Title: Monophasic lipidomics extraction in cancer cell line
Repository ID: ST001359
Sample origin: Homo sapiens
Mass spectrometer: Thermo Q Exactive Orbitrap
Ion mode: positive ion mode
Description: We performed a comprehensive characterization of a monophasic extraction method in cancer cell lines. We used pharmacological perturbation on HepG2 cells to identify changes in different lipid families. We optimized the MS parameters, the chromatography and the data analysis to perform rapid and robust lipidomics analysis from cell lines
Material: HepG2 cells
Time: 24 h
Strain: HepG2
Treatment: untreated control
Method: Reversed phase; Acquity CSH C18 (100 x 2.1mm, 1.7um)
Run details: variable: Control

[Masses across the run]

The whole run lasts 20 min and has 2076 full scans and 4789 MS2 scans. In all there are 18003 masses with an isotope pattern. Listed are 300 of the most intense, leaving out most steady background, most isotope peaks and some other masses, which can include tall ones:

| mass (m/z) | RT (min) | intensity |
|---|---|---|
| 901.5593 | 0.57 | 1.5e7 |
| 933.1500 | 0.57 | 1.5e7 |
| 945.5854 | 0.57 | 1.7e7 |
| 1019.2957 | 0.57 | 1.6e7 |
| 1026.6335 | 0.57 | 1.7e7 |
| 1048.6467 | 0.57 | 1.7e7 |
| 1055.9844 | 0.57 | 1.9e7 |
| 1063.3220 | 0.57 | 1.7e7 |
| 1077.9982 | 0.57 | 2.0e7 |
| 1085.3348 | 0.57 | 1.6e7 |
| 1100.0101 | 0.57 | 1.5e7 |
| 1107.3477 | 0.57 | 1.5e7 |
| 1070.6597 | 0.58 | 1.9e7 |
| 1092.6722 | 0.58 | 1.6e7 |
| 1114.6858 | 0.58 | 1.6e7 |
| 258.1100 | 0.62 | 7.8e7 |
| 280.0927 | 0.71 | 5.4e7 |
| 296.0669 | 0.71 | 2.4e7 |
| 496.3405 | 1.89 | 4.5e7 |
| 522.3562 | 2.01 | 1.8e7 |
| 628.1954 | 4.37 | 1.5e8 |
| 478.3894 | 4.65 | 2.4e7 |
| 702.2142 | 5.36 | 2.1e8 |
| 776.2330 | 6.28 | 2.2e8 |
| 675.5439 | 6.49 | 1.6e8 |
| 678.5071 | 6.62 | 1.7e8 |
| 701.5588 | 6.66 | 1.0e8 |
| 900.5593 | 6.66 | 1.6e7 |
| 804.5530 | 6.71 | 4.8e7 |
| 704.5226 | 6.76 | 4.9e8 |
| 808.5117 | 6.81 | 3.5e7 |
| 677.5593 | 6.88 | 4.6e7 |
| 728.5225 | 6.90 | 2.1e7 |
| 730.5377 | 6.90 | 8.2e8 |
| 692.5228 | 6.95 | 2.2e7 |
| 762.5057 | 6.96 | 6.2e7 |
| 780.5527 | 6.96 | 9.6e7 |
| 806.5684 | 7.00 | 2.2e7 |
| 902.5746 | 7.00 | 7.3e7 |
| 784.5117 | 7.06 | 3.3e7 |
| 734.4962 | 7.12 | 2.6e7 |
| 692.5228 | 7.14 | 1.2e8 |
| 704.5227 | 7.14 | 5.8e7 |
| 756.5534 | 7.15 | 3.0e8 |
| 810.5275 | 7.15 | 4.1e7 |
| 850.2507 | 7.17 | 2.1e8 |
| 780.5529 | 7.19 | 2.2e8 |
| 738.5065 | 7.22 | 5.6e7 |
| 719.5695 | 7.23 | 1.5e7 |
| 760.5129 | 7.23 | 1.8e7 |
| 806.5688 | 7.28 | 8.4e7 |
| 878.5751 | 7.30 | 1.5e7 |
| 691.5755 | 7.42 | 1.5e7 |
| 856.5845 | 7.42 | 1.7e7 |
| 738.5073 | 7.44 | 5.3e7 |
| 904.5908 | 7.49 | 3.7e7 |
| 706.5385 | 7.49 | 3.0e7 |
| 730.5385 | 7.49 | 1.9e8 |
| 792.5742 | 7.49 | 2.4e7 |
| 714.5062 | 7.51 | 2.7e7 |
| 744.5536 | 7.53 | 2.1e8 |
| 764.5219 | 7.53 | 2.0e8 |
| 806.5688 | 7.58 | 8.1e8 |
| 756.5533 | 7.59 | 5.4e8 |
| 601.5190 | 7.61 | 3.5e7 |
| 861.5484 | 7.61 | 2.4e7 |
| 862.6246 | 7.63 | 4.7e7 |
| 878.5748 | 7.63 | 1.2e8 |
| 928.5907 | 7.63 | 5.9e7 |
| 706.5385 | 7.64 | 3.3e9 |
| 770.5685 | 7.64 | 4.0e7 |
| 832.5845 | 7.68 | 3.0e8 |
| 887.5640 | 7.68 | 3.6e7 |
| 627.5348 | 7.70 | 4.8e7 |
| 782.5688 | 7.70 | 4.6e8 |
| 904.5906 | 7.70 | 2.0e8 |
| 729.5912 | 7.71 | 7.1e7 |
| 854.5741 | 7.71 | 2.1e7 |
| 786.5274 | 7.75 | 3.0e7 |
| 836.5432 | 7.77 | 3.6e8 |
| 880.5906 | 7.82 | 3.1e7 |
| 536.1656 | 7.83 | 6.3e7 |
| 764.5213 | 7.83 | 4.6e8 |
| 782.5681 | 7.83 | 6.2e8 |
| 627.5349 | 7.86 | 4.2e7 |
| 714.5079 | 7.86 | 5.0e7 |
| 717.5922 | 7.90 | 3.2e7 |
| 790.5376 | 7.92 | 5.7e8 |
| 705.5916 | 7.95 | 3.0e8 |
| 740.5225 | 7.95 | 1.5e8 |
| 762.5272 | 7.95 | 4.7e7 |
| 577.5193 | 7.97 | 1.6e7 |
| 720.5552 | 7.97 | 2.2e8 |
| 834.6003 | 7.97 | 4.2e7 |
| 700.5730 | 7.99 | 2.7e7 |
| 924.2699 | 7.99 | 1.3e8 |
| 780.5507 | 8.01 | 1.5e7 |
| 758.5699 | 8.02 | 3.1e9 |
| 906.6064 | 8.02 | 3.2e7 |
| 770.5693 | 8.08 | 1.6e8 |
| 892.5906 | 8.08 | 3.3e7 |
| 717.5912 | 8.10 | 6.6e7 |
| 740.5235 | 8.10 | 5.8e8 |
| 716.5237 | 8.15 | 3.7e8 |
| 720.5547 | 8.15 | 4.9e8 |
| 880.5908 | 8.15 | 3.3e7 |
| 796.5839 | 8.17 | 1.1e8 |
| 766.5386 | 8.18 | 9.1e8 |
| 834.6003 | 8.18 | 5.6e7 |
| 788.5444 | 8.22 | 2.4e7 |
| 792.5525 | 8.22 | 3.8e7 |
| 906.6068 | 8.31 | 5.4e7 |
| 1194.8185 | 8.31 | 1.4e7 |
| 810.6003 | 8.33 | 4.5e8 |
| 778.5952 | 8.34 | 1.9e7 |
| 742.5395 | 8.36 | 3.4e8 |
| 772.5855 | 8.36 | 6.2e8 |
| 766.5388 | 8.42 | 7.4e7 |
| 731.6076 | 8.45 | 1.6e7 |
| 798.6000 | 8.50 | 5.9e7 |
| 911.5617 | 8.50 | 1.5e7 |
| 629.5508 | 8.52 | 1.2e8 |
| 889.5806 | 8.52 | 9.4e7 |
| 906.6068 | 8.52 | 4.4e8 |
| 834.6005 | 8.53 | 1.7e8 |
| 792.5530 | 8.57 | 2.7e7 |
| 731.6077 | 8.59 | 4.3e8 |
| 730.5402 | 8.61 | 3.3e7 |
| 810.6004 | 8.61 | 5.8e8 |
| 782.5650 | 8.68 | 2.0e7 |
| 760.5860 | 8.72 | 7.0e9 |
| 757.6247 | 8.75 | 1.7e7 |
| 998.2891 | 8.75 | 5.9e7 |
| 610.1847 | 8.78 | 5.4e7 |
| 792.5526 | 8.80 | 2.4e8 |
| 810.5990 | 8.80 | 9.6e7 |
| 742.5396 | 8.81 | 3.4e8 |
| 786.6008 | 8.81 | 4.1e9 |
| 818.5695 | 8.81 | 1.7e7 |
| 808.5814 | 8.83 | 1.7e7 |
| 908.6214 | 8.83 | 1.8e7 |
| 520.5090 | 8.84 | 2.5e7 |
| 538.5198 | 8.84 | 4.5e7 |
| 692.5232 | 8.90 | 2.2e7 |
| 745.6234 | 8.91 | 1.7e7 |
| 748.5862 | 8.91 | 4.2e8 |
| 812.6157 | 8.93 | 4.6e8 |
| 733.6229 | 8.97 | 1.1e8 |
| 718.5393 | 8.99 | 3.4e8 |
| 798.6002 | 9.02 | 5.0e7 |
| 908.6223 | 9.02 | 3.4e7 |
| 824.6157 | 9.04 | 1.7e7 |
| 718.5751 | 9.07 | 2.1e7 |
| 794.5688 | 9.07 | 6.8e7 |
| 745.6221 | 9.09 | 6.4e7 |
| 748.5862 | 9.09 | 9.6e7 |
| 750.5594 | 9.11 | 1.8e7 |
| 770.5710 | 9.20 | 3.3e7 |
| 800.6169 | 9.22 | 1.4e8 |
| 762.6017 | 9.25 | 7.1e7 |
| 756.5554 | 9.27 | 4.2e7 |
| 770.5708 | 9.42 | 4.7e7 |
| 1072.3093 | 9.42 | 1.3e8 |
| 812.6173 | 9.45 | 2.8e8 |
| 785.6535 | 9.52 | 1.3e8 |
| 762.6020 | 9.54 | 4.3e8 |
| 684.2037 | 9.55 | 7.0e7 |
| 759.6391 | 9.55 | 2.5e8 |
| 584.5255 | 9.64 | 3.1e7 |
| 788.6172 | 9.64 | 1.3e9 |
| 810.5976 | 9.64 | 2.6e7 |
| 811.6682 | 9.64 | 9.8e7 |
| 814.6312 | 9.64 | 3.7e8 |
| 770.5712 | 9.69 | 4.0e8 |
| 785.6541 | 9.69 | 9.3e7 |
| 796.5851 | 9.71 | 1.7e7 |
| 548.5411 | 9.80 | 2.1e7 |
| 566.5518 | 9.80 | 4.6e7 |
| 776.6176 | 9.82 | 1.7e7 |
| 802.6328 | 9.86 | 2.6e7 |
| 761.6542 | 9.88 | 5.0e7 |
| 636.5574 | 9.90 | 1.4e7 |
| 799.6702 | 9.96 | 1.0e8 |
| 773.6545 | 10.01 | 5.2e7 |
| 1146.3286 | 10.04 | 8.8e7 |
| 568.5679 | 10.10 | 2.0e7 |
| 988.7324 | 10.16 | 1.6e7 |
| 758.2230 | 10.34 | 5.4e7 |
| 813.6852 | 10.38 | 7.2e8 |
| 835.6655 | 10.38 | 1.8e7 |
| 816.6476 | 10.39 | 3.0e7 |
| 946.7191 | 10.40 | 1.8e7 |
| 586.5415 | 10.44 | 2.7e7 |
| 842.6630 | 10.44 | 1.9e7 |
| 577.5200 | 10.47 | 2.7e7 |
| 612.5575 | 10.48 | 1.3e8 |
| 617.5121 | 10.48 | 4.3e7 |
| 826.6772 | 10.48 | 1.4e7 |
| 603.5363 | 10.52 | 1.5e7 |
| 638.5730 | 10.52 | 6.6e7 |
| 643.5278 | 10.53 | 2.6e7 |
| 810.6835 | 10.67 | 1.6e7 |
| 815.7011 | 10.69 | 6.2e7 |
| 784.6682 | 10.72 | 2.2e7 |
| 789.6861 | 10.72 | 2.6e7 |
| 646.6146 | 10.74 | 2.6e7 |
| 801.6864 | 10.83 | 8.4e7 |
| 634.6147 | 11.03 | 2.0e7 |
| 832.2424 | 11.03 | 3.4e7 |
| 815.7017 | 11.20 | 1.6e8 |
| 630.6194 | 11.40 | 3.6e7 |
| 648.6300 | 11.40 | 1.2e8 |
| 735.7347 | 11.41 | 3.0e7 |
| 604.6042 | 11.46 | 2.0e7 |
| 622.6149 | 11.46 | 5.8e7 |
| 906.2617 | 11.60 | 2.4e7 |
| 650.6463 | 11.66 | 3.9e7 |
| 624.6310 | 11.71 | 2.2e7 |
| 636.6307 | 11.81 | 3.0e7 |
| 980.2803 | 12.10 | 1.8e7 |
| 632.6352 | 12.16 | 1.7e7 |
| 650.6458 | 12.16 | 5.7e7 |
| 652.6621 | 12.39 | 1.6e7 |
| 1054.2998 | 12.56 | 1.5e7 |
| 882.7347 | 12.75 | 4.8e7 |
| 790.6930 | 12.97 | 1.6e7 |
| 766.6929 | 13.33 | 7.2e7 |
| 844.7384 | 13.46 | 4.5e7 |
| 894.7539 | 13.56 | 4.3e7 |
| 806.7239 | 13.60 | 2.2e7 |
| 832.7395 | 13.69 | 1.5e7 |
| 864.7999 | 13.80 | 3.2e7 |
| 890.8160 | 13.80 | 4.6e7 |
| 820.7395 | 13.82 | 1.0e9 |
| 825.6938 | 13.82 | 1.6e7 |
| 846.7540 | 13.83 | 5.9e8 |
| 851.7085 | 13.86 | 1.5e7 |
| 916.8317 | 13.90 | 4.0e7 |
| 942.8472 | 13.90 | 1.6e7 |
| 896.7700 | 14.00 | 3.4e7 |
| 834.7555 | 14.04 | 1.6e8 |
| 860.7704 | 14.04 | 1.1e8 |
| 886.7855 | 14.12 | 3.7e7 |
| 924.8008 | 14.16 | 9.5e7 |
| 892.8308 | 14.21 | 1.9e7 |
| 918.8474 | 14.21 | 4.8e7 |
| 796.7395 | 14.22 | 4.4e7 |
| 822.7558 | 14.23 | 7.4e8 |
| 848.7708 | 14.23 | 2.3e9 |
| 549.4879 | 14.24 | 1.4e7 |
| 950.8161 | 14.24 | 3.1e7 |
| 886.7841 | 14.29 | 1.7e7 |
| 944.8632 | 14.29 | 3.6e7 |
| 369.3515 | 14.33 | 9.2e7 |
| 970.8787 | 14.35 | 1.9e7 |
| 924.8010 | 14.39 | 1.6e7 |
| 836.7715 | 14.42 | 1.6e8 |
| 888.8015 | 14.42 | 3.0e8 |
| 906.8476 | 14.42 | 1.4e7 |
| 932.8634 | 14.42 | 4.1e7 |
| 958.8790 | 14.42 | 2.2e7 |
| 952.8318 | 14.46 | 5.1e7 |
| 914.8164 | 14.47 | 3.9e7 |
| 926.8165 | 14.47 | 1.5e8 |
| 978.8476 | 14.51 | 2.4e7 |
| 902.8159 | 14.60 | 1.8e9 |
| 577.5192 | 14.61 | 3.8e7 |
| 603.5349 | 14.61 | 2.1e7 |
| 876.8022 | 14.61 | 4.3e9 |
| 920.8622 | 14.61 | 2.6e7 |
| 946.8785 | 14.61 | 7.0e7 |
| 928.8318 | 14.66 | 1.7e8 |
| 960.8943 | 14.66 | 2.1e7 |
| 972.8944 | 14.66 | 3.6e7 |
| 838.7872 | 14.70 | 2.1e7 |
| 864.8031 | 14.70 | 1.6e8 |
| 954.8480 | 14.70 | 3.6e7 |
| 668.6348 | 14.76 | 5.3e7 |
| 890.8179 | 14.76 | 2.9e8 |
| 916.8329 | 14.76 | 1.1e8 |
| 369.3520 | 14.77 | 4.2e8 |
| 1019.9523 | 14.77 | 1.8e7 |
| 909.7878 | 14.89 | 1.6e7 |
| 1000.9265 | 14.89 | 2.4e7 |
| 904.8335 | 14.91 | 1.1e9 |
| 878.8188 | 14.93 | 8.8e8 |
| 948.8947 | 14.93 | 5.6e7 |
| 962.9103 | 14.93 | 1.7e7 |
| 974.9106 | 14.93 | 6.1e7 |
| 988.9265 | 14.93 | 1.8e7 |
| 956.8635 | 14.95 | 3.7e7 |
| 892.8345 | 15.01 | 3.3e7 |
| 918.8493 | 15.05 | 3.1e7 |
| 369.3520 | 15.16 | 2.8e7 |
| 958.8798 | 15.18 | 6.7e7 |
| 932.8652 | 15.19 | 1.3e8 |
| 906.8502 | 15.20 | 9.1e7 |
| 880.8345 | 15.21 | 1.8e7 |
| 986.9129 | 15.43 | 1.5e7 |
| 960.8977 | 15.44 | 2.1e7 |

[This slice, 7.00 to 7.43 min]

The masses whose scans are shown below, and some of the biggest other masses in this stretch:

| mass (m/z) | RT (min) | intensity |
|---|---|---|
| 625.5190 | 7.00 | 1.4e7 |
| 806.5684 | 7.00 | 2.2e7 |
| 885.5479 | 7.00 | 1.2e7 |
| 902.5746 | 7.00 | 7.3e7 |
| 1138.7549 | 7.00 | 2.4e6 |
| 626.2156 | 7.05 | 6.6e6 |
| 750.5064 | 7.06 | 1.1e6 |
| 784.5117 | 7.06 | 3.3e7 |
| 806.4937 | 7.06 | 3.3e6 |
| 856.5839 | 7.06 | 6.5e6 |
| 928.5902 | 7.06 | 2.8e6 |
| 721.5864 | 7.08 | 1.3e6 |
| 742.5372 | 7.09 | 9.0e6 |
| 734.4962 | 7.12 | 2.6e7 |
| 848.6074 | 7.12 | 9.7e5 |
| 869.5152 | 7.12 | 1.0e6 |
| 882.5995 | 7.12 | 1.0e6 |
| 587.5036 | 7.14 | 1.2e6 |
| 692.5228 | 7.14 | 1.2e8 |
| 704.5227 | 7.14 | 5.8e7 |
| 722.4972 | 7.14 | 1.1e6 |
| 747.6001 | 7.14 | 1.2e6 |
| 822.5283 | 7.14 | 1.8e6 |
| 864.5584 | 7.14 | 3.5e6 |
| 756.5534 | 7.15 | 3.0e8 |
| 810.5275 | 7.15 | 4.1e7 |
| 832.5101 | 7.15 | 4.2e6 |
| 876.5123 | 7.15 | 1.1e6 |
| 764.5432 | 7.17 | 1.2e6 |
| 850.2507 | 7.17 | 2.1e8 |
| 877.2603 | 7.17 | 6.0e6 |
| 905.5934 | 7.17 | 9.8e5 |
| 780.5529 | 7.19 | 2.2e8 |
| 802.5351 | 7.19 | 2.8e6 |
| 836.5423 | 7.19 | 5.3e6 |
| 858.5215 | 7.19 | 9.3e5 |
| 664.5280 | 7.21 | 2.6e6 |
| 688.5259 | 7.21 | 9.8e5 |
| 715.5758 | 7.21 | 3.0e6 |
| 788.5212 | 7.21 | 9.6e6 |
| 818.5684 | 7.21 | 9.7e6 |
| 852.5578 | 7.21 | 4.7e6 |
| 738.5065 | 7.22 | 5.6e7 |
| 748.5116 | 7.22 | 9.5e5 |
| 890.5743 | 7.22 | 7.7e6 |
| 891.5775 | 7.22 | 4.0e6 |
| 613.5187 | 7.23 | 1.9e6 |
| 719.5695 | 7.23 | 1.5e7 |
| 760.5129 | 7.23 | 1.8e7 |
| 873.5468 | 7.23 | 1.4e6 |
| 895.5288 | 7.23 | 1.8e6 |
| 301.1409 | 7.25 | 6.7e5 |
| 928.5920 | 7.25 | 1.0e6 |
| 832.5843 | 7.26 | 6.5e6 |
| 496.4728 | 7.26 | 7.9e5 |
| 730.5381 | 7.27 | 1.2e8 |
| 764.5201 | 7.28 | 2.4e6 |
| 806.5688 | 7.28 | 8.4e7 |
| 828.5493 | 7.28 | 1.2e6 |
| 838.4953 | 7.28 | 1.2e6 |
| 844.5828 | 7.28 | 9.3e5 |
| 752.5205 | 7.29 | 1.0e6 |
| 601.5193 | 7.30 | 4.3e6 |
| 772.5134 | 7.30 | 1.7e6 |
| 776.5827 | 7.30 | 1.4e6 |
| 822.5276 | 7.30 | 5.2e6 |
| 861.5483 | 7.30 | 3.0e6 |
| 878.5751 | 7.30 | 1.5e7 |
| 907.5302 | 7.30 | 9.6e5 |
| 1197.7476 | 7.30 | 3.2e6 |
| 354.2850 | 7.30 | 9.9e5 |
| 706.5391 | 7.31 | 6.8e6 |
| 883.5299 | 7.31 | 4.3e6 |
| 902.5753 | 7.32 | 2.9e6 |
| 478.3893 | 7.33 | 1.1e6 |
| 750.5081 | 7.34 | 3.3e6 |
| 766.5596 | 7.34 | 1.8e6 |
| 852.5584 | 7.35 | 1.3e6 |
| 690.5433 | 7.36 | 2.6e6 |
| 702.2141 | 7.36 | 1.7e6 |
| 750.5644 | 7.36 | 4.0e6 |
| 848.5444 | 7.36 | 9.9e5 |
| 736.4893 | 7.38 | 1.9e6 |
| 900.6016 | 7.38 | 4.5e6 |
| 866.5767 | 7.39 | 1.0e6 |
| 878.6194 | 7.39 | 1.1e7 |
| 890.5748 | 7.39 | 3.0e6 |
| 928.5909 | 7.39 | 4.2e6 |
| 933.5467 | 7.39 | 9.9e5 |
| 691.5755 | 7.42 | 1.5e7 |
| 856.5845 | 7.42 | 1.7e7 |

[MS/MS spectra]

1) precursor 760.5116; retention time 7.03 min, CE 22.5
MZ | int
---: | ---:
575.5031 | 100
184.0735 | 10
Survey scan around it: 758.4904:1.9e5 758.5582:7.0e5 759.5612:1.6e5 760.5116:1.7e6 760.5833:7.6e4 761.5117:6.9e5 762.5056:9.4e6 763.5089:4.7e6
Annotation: The ion is C38H76NNaO10P+. Another ion of the same compound would help confirm this. (p = 0.92)

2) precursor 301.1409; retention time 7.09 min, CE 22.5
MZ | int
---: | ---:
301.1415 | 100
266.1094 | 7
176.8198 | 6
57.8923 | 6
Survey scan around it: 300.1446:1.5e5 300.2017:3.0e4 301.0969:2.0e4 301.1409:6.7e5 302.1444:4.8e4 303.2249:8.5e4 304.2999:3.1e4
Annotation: The ion is C16H22NaO4+. Another ion of the same compound would help confirm this.

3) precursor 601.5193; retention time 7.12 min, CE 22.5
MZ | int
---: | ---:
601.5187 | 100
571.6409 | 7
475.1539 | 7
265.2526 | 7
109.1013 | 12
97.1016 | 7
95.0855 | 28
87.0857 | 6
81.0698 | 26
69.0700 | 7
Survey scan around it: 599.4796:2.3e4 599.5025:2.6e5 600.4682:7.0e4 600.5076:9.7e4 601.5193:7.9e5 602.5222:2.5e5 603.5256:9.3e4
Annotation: Best ion formula, uncertain: C39H69O4+.

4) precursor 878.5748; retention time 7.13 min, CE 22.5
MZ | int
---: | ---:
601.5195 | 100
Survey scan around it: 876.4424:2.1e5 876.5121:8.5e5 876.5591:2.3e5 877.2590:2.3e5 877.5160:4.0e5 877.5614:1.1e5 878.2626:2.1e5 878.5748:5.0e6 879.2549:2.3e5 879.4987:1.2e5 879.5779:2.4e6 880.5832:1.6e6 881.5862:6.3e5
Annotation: [M+NH4]+ of PI 36:3, C45H81O13P (rule-based lipid annotation).

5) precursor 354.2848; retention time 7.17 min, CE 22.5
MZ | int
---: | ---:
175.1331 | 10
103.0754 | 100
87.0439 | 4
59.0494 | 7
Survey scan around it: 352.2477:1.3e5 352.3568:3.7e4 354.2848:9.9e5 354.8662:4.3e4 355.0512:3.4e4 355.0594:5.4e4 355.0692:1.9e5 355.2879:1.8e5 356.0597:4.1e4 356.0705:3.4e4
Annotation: Fragments: 175.1331 C9H19O3+, 103.0754 C5H11O2+, 87.0439 C4H7O2+, 59.0494 C3H7O+. Likely formula C17H36O6 ([M+NH4]+, ion C17H40NO6+). (p = 0.94). Likely class: Organooxygen compounds.
Possible structures for C17H36O6 [M+NH4]+ (probability): 0.28 CCCCOCCOCCOCOCCOCCOCCCC | 0.72 something else

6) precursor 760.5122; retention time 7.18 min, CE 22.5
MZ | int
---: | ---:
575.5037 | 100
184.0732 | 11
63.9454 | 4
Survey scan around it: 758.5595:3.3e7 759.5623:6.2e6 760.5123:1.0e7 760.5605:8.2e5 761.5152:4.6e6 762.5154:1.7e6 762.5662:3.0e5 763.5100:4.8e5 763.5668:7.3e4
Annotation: The ion is C38H76NNaO10P+. Another ion of the same compound would help confirm this. (p = 0.92)

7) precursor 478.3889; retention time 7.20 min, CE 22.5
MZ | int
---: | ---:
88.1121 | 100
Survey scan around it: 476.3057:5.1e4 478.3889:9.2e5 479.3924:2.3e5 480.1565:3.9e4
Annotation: The ion is C29H52NO4+. (p = 0.97)

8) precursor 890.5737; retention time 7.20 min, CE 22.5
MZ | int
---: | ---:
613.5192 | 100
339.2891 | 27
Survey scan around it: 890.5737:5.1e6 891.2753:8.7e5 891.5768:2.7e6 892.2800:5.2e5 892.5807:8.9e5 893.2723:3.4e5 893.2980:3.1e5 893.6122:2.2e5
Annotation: Assigned product ions: 613.5192 C40H69O4+, 339.2891 C21H39O3+. Fragments are those of a phosphatidylinositol. Mass fits PI 37:4, C46H81O13P, as [M+NH4]+.

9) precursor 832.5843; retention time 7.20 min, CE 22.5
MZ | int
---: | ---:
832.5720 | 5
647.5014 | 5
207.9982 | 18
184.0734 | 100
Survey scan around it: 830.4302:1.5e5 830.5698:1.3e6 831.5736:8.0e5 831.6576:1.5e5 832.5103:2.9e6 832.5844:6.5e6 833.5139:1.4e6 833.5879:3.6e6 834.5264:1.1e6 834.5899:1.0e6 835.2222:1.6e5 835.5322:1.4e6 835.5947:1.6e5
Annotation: PC 40:7, C48H82NO8P, [M+H]+; phosphatidylcholine by its class-specific fragments.

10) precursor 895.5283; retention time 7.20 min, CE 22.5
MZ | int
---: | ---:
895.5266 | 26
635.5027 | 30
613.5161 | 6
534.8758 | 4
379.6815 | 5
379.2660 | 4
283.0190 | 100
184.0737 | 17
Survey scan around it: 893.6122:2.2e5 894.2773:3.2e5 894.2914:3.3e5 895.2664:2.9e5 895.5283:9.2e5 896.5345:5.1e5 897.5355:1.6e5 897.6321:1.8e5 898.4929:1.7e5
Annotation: Appears at about the same time as scan 8, and the two masses fit one molecule, C46H81O13P, as [M+NH4]+ there and [M+Na]+ here. So this ion is probably C46H81NaO13P+.

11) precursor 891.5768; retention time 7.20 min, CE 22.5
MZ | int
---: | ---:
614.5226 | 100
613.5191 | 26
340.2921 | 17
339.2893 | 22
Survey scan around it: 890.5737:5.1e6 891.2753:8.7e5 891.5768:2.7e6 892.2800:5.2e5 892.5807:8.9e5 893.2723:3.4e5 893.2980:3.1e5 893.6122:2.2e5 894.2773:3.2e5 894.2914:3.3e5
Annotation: Likely the lipid PI 37:4 (C46H81O13P, [M+NH4]+). What was isolated is the M+1 isotope of that ion. (p = 0.87)

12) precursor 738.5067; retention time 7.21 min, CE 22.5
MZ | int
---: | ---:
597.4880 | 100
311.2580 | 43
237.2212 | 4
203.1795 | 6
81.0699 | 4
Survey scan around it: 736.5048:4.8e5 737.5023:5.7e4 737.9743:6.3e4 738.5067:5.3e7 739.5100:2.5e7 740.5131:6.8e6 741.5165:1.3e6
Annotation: Fragments are those of a phosphatidylethanolamine. Mass fits PE 36:5, C41H72NO8P, as [M+H]+. Only the total of carbons and double bonds is known.

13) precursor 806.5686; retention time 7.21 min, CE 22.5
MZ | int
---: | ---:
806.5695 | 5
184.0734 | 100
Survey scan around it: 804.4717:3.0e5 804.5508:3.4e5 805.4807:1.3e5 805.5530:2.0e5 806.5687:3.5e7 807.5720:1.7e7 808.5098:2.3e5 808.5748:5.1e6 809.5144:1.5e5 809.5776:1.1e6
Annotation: Likely formula C46H80NO8P ([M+H]+, ion C46H81NO8P+). (p = 0.88) Likely class: Glycerophospholipids.

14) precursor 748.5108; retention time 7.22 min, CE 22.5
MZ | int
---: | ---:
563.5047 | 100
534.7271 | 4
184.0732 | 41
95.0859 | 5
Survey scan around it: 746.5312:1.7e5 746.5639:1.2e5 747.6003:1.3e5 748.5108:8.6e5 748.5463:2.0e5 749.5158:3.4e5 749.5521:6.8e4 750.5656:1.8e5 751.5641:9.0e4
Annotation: Level 3: PS 33:1 | C39H74NO10P | [M+H]+.

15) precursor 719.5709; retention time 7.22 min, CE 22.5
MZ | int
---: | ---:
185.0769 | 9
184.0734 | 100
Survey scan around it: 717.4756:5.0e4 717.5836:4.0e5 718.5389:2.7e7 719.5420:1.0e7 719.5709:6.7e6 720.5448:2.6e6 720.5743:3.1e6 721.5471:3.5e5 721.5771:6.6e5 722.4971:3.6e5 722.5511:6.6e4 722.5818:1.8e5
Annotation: Likely formula C39H79N2O7P ([M+H]+, ion C39H80N2O7P+). (p = 0.91)

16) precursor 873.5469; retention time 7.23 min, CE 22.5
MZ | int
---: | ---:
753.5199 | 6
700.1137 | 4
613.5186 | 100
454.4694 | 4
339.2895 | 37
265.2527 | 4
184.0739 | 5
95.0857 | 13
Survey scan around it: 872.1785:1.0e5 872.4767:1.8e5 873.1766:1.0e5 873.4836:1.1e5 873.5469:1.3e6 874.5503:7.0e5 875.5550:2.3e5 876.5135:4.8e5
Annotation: Appears at about the same time as scan 8, and the two masses fit one molecule, C46H81O13P, as [M+NH4]+ there and [M+H]+ here. Likely the lipid PI 37:4 (C46H81O13P, [M+H]+). Another ion of the same compound would help confirm this. (p = 0.87)

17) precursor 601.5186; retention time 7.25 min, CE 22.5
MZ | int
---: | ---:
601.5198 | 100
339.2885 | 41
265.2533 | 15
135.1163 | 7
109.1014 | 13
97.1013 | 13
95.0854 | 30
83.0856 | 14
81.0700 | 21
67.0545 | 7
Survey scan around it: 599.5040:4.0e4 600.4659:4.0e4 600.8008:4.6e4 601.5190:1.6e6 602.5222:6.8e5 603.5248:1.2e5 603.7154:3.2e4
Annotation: Best ion formula, uncertain: C39H69O4+.

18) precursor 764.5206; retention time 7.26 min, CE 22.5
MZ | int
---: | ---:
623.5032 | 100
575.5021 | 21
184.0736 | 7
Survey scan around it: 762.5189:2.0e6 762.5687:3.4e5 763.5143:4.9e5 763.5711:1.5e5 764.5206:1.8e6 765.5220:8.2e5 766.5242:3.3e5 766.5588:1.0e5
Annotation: Losses from the precursor: C2H8NO4P to 623.5032. Best ion formula, uncertain: C41H76NNaO8P+. (p = 0.61)

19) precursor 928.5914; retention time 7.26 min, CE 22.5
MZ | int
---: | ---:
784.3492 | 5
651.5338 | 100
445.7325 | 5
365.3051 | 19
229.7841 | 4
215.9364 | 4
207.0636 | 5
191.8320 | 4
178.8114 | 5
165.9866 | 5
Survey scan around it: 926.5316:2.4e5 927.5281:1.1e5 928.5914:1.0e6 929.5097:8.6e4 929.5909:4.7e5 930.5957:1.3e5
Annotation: Lipid: PI 40:6 (C49H83O13P, [M+NH4]+). Only the total of carbons and double bonds is known.

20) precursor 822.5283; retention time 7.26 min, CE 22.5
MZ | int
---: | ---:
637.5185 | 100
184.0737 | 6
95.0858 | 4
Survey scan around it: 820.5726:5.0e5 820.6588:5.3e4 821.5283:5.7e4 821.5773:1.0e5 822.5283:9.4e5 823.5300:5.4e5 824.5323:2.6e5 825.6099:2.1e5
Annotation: Lipid: PS 39:6 (C45H76NO10P, [M+H]+). Only the total of carbons and double bonds is known.

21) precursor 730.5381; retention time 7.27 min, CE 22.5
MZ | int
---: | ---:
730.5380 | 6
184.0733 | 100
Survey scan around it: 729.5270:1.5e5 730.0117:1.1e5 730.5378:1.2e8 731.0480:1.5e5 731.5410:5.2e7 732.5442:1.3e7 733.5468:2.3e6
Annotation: The ion is C40H77NO8P+. (p = 0.91) Likely class: Glycerophospholipids.

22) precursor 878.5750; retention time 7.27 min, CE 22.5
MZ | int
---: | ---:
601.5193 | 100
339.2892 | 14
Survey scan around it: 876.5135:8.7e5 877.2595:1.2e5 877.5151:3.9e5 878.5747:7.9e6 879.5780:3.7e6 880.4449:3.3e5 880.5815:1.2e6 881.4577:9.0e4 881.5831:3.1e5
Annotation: Fragment formulas: 601.5193 C39H69O4+, 339.2892 C21H39O3+. [M+NH4]+ of PI 36:3, C45H81O13P (rule-based lipid annotation).

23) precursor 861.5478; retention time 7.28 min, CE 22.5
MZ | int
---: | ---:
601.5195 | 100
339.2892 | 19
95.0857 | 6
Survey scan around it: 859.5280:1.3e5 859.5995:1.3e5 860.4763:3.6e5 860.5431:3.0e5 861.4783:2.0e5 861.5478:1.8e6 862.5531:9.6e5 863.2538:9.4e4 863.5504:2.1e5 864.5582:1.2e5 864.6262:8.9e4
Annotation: Elutes with scan 4, and together they fit one molecule, C45H81O13P, as [M+NH4]+ there and [M+H]+ here. The ion is then C45H82O13P+.

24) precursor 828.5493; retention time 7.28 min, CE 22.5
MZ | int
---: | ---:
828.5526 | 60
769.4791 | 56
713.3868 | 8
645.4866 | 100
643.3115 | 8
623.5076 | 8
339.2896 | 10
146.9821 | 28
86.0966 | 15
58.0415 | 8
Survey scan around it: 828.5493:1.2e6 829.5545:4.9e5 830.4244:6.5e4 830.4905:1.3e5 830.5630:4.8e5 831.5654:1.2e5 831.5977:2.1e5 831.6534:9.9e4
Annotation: Comes out with scan 13, and together they fit one molecule, C46H80NO8P, as [M+H]+ there and [M+Na]+ here. So this ion is probably C46H80NNaO8P+.

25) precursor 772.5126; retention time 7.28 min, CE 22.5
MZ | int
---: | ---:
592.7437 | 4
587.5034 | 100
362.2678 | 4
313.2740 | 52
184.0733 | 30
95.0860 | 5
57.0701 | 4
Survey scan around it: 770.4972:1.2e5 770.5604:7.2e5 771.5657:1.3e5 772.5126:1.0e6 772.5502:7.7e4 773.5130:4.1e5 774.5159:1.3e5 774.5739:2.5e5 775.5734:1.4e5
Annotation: Peaks explained: 587.5034 C38H67O4+, 313.2740 C19H37O3+, 95.0860 C7H11+. PS 35:3, C41H74NO10P, [M+H]+; phosphatidylserine by its class-specific fragments. Sum composition; the individual chains are not resolved.

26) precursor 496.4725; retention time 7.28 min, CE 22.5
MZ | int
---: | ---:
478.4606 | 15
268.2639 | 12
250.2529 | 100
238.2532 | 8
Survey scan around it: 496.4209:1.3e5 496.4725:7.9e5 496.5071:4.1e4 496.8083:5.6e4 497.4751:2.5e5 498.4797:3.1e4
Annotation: Losses from the precursor: H2O to 478.4606. Peaks explained: 478.4606 C31H60NO2+, 268.2639 C17H34NO+, 250.2529 C17H32N+, 238.2532 C16H32N+. A weak lead: Cer 31:1;O2, C31H61NO3, [M+H]+. (p = 0.52)

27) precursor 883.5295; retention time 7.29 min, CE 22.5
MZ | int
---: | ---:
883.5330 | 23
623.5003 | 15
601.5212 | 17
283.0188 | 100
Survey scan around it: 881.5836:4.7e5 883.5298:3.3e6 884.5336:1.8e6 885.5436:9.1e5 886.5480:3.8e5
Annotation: Comes out with scan 4, and the two masses fit one molecule, C45H81O13P, as [M+NH4]+ there and [M+Na]+ here. That would make the ion C45H81NaO13P+.

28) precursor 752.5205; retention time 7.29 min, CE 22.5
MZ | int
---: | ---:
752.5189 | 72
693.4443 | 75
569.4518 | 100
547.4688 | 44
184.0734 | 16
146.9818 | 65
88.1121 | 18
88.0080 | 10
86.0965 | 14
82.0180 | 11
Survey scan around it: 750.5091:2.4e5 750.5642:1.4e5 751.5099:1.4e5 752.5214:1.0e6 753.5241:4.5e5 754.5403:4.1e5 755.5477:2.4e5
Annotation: Fragments: 693.4443 C37H67NaO8P+, 146.9818 C2H5NaO4P+, 88.1121 C5H14N+, 86.0965 C5H12N+. Likely formula C40H76NO8P ([M+Na]+, ion C40H76NNaO8P+). (p = 0.95) Likely class: Glycerophospholipids.

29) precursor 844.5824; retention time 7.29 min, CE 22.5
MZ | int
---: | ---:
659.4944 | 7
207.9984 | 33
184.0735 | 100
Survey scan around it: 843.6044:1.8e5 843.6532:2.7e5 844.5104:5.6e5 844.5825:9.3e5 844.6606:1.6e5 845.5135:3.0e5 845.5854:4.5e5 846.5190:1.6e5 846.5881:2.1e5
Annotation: The ion is best explained as C49H83NO8P+.

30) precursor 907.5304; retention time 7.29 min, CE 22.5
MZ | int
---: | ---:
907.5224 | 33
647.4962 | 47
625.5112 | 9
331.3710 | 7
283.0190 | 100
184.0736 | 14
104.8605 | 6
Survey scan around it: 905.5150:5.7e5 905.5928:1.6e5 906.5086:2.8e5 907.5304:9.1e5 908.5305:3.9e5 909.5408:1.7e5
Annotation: Likely formula C47H81O13P ([M+Na]+, ion C47H81NaO13P+). (p = 0.95) Likely class: Glycerophospholipids.

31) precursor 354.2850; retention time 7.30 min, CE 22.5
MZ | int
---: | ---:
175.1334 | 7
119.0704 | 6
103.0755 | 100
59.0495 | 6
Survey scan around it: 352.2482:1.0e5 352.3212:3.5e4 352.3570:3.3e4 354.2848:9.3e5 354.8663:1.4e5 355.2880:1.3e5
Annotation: Fragment formulas: 175.1334 C9H19O3+, 103.0755 C5H11O2+, 59.0495 C3H7O+. Likely formula C17H36O6 ([M+NH4]+, ion C17H40NO6+). (p = 0.93). Likely class: Organooxygen compounds.
Possible structures for C17H36O6 [M+NH4]+ (probability): 0.28 CCCCOCCOCCOCOCCOCCOCCCC | 0.72 something else

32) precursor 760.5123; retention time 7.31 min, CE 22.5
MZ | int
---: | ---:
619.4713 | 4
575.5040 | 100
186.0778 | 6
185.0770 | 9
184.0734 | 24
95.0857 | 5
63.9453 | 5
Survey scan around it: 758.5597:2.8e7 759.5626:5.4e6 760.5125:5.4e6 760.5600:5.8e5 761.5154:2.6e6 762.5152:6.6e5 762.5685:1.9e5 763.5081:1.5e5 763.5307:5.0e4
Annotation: Fragment formulas: 619.4713 C34H68O7P+, 575.5040 C37H67O4+, 95.0857 C7H11+. Lipid: PS 34:2 (C40H74NO10P, [M+H]+). Sum composition; the individual chains are not resolved.

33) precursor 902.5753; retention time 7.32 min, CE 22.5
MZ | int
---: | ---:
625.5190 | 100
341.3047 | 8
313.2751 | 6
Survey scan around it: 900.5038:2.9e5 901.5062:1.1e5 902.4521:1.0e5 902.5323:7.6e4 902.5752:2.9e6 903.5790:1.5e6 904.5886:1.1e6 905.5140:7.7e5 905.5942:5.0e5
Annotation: Assigned product ions: 341.3047 C21H41O3+, 313.2751 C19H37O3+. phosphatidylinositol; PI 38:5; C47H81O13P; [M+NH4]+. Only the total of carbons and double bonds is known.

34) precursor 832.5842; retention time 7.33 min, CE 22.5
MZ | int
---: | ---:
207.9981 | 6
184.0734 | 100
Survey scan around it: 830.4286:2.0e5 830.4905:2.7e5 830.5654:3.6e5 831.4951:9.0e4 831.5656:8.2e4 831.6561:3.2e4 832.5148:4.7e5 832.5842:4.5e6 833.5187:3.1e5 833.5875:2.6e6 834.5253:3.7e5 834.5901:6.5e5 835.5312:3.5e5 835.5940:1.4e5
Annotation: Likely formula C48H82NO8P ([M+H]+, ion C48H83NO8P+). (p = 0.82)

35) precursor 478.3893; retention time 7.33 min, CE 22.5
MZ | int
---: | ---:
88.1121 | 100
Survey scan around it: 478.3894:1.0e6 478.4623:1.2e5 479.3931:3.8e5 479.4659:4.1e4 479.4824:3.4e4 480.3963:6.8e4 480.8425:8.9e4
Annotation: The ion is C29H52NO4+. (p = 0.97)

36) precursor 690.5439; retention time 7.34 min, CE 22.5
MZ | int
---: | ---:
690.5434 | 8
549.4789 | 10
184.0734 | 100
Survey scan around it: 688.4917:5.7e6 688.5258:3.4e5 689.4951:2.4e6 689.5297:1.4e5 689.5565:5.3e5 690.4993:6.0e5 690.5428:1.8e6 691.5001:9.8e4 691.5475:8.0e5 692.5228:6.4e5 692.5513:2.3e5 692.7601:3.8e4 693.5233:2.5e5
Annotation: Likely the lipid PC O-30:1 (C38H76NO7P, [M+H]+). (p = 0.87)

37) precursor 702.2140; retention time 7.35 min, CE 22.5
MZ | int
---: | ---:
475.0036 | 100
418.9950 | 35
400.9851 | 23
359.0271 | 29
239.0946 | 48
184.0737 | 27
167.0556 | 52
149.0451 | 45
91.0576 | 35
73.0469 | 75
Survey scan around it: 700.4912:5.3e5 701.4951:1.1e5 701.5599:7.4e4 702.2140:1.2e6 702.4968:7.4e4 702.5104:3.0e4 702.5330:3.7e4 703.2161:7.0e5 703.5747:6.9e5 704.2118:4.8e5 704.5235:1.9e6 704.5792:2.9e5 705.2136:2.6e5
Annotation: Reads as siloxane background ion. (p = 0.95)

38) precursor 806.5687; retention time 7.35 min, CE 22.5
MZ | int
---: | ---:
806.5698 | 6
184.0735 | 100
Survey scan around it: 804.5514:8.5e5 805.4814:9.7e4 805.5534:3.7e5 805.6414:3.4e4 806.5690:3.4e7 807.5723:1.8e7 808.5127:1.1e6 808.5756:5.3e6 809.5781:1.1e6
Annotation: Likely formula C46H80NO8P ([M+H]+, ion C46H81NO8P+). (p = 0.88) Likely class: Glycerophospholipids.

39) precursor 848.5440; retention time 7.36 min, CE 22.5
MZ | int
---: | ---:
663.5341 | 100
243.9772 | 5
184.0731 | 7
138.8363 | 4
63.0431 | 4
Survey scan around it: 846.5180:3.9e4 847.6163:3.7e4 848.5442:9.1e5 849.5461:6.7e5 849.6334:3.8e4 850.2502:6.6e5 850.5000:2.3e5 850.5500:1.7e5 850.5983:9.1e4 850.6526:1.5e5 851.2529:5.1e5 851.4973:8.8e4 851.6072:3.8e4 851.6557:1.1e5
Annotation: Level 3: PS 41:7 | C47H78NO10P | [M+H]+. Only the total of carbons and double bonds is known.

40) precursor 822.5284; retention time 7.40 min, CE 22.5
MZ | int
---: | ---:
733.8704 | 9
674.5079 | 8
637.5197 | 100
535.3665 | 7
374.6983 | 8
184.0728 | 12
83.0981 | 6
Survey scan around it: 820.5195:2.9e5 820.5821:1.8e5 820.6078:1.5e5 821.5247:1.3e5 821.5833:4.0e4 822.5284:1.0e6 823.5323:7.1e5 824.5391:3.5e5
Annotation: Level 3: PS 39:6 | C45H76NO10P | [M+H]+. Sum composition; the individual chains are not resolved.

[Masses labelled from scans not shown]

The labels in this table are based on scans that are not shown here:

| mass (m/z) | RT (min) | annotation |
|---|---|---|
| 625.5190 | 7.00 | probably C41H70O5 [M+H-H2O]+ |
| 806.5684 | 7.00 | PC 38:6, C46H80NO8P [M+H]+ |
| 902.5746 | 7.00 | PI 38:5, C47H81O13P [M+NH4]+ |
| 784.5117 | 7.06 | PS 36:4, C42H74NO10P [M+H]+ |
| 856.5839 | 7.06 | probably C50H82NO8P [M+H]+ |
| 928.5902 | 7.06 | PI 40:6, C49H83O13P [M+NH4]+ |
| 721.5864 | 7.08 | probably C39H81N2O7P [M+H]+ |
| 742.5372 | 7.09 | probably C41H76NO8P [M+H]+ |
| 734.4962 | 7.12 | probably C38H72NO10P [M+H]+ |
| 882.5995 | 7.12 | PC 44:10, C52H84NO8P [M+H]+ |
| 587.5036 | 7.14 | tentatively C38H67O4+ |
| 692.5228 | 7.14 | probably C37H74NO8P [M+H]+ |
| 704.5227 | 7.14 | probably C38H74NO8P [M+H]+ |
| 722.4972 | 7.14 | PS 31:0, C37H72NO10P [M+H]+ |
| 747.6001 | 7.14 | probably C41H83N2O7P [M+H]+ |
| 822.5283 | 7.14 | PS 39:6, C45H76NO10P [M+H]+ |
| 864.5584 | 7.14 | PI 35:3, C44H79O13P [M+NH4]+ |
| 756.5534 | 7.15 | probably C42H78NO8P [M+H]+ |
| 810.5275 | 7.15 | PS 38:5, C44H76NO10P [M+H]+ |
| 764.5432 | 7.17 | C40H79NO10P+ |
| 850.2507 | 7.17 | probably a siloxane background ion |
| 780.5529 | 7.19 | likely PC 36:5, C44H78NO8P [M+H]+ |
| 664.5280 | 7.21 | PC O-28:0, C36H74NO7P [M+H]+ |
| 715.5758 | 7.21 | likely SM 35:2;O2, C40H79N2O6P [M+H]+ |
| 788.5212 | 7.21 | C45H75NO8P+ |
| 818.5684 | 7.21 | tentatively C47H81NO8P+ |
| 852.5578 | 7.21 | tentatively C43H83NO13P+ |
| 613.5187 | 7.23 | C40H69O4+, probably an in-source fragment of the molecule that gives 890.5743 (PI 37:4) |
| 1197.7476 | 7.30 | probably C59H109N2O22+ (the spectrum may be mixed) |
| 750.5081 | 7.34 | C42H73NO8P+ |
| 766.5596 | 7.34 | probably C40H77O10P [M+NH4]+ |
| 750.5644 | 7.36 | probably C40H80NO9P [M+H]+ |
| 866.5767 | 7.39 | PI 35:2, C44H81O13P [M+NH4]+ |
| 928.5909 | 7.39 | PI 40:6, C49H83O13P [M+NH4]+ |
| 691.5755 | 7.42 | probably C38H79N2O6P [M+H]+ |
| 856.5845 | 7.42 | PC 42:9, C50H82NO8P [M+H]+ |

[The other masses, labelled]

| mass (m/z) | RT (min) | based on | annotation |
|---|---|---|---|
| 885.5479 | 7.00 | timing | probably [M+H]+ of the molecule that gives 902.5746 (PI 38:5) |
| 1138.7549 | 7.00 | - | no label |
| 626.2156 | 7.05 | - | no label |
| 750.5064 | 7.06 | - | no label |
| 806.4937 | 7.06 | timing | probably [M+Na]+ of the molecule that gives 784.5117 (PS 36:4) |
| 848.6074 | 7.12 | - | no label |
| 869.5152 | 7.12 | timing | probably [M+Na]+ of the molecule that gives 864.5584 (PI 35:3) |
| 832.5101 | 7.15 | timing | probably [M+Na]+ of the molecule that gives 810.5275 (PS 38:5) |
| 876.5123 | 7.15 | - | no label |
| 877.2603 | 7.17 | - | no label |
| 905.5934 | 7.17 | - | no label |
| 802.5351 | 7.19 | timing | probably [M+Na]+ of the molecule that gives 780.5529 (likely PC 36:5) |
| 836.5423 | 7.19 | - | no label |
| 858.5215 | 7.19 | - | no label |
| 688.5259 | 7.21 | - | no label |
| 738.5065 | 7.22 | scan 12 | PE 36:5, C41H72NO8P [M+H]+ |
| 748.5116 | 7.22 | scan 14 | PS 33:1, C39H74NO10P [M+H]+ |
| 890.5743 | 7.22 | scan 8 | PI 37:4, C46H81O13P [M+NH4]+ |
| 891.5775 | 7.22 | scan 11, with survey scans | probably an isotope peak of 890.5743 |
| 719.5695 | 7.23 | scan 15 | probably C39H79N2O7P [M+H]+ |
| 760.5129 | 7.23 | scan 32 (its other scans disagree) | PS 34:2, C40H74NO10P [M+H]+ |
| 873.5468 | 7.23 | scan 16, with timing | probably [M+H]+ of the molecule that gives 890.5743 (PI 37:4) |
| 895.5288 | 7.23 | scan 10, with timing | probably [M+Na]+ of the molecule that gives 890.5743 (PI 37:4) |
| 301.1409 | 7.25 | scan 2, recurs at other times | probably C16H22NaO4+ (perhaps background, or a peak's tail) |
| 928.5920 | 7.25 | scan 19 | PI 40:6, C49H83O13P [M+NH4]+ |
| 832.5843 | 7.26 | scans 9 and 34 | PC 40:7, C48H82NO8P [M+H]+ |
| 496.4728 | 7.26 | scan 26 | tentatively Cer 31:1;O2, C31H61NO3 [M+H]+ |
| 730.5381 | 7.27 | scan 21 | C40H77NO8P+ |
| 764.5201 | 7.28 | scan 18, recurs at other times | tentatively C41H76NNaO8P+ (perhaps background, or a peak's tail) |
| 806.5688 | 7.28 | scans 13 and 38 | probably C46H80NO8P [M+H]+ |
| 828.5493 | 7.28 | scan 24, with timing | probably [M+Na]+ of the molecule that gives 806.5688 (C46H80NO8P) |
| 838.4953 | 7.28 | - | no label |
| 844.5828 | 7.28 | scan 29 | C49H83NO8P+ |
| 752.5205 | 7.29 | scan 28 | probably C40H76NO8P [M+Na]+ |
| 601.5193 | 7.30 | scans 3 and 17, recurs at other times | tentatively C39H69O4+ (perhaps background, or a peak's tail) |
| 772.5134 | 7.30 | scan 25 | PS 35:3, C41H74NO10P [M+H]+ |
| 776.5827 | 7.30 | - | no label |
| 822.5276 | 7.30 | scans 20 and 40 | PS 39:6, C45H76NO10P [M+H]+ |
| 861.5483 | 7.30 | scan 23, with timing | probably [M+H]+ of the molecule that gives 878.5751 (PI 36:3) |
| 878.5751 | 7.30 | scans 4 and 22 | PI 36:3, C45H81O13P [M+NH4]+ |
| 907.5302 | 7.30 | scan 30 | probably C47H81O13P [M+Na]+ |
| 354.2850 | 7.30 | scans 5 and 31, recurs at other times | probably C17H36O6 [M+NH4]+ (perhaps background, or a peak's tail) |
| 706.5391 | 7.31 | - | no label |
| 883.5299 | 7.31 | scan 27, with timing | probably [M+Na]+ of the molecule that gives 878.5751 (PI 36:3) |
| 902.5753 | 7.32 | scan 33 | PI 38:5, C47H81O13P [M+NH4]+ |
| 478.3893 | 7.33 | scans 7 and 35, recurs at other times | C29H52NO4+ (perhaps background, or a peak's tail) |
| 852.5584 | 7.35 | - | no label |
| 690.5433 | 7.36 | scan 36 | likely PC O-30:1, C38H76NO7P [M+H]+ |
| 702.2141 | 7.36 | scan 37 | probably a siloxane background ion |
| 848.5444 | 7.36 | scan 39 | PS 41:7, C47H78NO10P [M+H]+ |
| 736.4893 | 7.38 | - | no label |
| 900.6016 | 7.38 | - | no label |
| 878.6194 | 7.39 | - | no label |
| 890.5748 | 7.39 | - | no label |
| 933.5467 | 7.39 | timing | probably [M+Na]+ of the molecule that gives 928.5909 (PI 40:6) |

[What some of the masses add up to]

- At 7.00 min, 2 masses probably come from one molecule, PI 38:5 (C47H81O13P): 902.5746 [M+NH4]+ and 885.5479 [M+H]+.
- At 7.06 min, 2 masses probably come from one molecule, PS 36:4 (C42H74NO10P): 784.5117 [M+H]+ and 806.4937 [M+Na]+.
- At 7.14 min, 2 masses probably come from one molecule, PI 35:3 (C44H79O13P): 864.5584 [M+NH4]+ and 869.5152 [M+Na]+.
- At 7.15 min, 2 masses probably come from one molecule, PS 38:5 (C44H76NO10P): 810.5275 [M+H]+ and 832.5101 [M+Na]+.
- At 7.19 min, 2 masses probably come from one molecule, likely PC 36:5 (C44H78NO8P): 780.5529 [M+H]+ and 802.5351 [M+Na]+.
- At 7.22 min, 4 masses probably come from one molecule, PI 37:4 (C46H81O13P): 890.5743 [M+NH4]+, 873.5468 [M+H]+, 895.5288 [M+Na]+ and 613.5187 fragment.
- At 7.28 min, 2 masses probably come from one molecule, C46H80NO8P: 806.5688 [M+H]+ and 828.5493 [M+Na]+.
- At 7.30 min, 3 masses probably come from one molecule, PI 36:3 (C45H81O13P): 878.5751 [M+NH4]+, 861.5483 [M+H]+ and 883.5299 [M+Na]+.
- At 7.39 min, 2 masses probably come from one molecule, PI 40:6 (C49H83O13P): 928.5909 [M+NH4]+ and 933.5467 [M+Na]+.